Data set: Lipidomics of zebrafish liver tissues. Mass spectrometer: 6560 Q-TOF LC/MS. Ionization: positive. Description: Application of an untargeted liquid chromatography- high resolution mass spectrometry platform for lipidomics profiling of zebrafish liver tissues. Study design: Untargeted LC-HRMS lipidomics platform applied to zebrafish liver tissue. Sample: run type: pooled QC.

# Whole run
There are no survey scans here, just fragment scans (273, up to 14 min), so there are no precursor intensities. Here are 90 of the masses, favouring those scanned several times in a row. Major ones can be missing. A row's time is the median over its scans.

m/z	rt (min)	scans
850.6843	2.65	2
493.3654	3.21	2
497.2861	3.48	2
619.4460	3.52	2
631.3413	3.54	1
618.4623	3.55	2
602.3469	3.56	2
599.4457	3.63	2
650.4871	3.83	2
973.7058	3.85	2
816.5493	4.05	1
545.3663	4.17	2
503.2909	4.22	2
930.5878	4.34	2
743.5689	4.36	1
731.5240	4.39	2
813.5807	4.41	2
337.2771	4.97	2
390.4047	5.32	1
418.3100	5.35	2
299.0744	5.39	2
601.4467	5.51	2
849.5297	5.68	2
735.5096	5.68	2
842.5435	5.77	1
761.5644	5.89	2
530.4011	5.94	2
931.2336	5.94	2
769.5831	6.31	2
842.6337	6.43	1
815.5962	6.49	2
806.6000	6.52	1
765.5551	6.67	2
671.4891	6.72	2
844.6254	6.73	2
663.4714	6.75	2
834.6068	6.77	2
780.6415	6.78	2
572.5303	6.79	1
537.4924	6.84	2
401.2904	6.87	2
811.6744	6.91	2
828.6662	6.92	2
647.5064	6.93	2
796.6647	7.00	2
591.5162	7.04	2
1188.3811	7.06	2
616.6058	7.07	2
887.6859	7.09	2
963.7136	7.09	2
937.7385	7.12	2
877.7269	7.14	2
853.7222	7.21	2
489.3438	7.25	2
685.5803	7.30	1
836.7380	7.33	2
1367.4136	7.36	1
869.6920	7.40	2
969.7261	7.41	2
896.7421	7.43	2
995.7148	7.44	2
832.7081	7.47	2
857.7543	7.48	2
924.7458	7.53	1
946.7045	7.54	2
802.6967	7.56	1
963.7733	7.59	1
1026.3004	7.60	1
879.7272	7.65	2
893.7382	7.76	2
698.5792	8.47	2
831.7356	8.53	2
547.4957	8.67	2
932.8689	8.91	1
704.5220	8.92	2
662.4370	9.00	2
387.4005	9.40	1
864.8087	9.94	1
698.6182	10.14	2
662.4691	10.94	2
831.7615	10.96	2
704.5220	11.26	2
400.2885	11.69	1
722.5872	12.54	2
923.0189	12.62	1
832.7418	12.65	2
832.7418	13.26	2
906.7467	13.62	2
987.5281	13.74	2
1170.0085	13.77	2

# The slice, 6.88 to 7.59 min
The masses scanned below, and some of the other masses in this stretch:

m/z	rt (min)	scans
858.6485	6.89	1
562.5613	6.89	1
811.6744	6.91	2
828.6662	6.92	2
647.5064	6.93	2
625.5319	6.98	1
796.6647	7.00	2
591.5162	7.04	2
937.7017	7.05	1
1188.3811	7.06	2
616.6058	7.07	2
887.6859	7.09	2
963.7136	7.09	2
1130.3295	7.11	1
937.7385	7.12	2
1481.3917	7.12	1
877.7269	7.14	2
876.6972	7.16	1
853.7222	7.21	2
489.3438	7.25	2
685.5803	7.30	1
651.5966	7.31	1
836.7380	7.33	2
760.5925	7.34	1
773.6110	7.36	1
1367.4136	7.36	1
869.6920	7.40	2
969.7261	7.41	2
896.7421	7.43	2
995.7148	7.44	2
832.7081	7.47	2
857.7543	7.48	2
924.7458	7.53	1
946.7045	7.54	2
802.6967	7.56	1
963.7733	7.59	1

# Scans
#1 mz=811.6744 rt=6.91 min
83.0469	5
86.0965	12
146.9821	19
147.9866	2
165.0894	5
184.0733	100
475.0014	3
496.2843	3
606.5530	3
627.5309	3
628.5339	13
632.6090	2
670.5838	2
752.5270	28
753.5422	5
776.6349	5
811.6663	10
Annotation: [M+H]+ of SM 42:3;O2, C47H91N2O6P.
Peak formulas, by exact mass: 811.6663 precursor; 776.6349 C47H87NO5P+ (H2O + NH3 lost); 184.0733 C5H15NO4P+; 86.0965 C5H12N+

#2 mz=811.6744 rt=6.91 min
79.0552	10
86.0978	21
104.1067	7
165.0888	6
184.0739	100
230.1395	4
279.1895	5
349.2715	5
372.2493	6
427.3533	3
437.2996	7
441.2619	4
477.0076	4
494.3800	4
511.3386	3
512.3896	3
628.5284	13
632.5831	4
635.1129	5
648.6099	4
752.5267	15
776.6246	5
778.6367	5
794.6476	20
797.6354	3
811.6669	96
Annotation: Fragments are those of a sphingomyelin. Mass fits SM 42:3;O2, C47H91N2O6P, as [M+H]+.
Peak formulas, by exact mass: 811.6669 precursor; 648.6099 C45H78NO+; 372.2493 C16H39NO6P+; 184.0739 C5H15NO4P+; 104.1067 C5H14NO+; 79.0552 C6H7+

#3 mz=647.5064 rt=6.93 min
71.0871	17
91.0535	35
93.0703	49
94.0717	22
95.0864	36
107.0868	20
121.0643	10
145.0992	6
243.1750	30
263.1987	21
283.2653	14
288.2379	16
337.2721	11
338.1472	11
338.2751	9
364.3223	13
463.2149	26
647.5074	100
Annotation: Fragments with one fitting formula: 95.0864 C7H11+, 93.0703 C7H9+, 91.0535 C7H7+. Formula: undetermined. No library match.

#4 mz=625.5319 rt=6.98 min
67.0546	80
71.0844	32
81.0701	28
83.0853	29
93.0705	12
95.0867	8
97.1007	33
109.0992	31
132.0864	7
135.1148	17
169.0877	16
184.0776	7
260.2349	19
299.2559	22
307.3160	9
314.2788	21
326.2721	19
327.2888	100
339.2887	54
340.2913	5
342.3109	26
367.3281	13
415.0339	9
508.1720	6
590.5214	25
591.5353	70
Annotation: Fragments with one fitting formula: 97.1007 C7H13+, 93.0705 C7H9+, 83.0853 C6H11+, 81.0701 C6H9+, 71.0844 C5H11+, 67.0546 C5H7+. Formula: undetermined. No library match.

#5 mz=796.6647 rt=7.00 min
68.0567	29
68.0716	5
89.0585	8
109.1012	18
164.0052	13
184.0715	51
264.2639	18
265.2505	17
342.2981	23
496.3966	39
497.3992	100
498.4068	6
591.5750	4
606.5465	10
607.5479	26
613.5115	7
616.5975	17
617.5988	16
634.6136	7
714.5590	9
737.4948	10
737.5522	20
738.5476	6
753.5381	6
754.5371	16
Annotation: Losses from the precursor: C6H12O6 to 616.5975. Fragments with one fitting formula: 109.1012 C8H13+. Formula: undetermined. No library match.

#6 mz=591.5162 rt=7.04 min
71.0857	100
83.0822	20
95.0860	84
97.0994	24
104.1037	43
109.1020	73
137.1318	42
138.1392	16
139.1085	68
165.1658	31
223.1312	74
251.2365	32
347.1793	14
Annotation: Fragments with one fitting formula: 137.1318 C10H17+, 109.1020 C8H13+, 95.0860 C7H11+, 71.0857 C5H11+. Candidate ion formulas, none certain: C34H72O5P+, score 0.16; C36H67N2O4+, score 0.14. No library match.

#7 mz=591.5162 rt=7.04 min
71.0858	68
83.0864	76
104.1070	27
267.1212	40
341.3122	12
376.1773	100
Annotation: Fragments with one fitting formula: 104.1070 C5H14NO+, 83.0864 C6H11+, 71.0858 C5H11+. Formula: undetermined. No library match.

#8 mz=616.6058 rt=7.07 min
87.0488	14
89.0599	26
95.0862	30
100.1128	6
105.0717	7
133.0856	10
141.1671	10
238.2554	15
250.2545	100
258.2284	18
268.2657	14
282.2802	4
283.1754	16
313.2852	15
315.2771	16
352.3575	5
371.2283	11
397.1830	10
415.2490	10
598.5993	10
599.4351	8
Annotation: Tentative composition C41H78NO2+.

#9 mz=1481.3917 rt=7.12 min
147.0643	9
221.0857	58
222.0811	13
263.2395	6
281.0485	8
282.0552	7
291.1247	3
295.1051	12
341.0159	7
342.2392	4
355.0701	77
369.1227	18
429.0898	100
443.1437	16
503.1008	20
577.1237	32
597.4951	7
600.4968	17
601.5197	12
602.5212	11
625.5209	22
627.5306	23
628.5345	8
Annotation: Reads as siloxane background ion.

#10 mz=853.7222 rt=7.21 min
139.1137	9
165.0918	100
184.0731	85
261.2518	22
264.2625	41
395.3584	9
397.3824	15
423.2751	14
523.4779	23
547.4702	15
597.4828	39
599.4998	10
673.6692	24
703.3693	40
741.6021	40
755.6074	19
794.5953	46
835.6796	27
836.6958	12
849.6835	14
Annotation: Precursor ion composition C50H98N2O6P+; no structure assigned.
Peak formulas, by exact mass: 835.6796 C50H94NO6P+•; 755.6074 C43H84N2O6P+ (C7H14 lost); 397.3824 C29H49+; 261.2518 C14H33N2O2+; 184.0731 C5H15NO4P+; 165.0918 C10H13O2+

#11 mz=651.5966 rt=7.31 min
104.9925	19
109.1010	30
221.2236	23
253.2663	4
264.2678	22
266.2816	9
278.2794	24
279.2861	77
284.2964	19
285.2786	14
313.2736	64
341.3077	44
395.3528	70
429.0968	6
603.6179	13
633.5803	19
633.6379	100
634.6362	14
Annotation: Tentative composition C41H79O5+. Some main peaks are unassigned, so the spectrum may be mixed.

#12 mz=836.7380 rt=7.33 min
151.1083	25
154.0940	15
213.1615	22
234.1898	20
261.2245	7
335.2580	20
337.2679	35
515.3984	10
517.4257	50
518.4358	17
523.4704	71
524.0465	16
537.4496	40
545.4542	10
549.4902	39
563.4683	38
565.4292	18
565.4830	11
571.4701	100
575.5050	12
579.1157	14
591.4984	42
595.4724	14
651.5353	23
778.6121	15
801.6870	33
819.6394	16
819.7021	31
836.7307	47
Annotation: Tentative composition C51H98NO7+.

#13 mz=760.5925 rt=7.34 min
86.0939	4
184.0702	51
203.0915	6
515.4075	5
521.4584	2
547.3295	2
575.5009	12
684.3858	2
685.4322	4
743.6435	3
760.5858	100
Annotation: The ion is C42H83NO8P+.

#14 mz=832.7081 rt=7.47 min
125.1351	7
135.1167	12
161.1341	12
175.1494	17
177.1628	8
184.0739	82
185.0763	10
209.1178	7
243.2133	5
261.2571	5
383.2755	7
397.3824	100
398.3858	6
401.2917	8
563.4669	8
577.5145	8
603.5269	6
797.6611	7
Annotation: Fragments with one fitting formula: 135.1167 C10H15+. Formula: undetermined. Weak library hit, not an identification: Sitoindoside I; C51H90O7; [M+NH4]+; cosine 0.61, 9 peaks.

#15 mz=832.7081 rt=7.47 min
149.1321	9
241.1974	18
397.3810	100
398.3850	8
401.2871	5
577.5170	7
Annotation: [M+NH4]+ of C51H90O7; a weak lead is Sitoindoside I, CCCCCCCCCCCCCCCC(=O)OCC1OC(OC2CCC3(C)C(=CCC4C3CCC3(C)C(C(C)CCC(CC)C(C)C)CCC43)C2)C(O)C(O)C1O or something close to it. Class: Steroids and steroid derivatives.
Peak formulas, by exact mass: 577.5170 C37H69O4+; 401.2871 C22H41O6+; 397.3810 C29H49+; 149.1321 C11H17+

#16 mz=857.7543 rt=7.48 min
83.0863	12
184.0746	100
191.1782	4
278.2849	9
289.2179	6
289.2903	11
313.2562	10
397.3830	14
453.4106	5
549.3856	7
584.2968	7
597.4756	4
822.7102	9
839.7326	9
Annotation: Level 3: SM 45:1;O2 | C50H101N2O6P | [M+H]+. Sum composition; the individual chains are not resolved.
Peak formulas, by exact mass: 839.7326 C50H100N2O5P+ (H2O lost); 822.7102 C50H97NO5P+ (H2O + NH3 lost); 453.4106 C32H53O+; 397.3830 C29H49+; 289.2903 C21H37+; 278.2849 C19H36N+; 184.0746 C12H10NO+; 83.0863 C6H11+

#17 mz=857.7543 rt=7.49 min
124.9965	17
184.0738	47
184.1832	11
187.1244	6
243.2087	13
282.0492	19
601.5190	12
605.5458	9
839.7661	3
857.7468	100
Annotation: sphingomyelin; SM 45:1;O2; C50H101N2O6P; [M+H]+.
Peak formulas, by exact mass: 857.7468 precursor; 184.0738 C5H15NO4P+

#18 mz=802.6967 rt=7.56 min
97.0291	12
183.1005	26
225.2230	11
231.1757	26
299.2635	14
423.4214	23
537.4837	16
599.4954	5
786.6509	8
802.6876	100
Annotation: Tentative composition C50H92NO6+.
Peak formulas, by exact mass: 802.6876 precursor; 537.4837 C34H65O4+; 423.4214 C28H55O2+; 183.1005 C10H15O3+; 97.0291 C5H5O2+

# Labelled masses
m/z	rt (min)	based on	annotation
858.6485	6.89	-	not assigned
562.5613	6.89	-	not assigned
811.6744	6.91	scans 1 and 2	SM 42:3;O2, C47H91N2O6P [M+H]+
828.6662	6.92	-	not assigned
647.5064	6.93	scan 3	not assigned
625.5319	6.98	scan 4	not assigned
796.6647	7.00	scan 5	not assigned
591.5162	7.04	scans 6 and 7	not assigned
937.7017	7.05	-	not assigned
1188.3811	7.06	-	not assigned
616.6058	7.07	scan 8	tentatively C41H78NO2+
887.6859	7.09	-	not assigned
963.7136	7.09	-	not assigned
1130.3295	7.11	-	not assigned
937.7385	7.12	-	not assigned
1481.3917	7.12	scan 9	probably a siloxane background ion
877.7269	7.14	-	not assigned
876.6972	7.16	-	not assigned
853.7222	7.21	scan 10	C50H98N2O6P+
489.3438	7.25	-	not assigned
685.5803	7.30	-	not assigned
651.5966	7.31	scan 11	tentatively C41H79O5+ (the spectrum may be mixed)
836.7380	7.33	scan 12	tentatively C51H98NO7+
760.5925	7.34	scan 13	probably C42H83NO8P+
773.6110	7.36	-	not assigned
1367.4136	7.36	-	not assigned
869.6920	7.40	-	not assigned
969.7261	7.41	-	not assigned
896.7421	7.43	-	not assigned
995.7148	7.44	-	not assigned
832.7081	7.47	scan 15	tentatively Sitoindoside I or an isomer, C51H90O7 [M+NH4]+
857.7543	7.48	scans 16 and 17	SM 45:1;O2, C50H101N2O6P [M+H]+
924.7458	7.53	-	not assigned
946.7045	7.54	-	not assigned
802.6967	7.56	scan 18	tentatively C50H92NO6+
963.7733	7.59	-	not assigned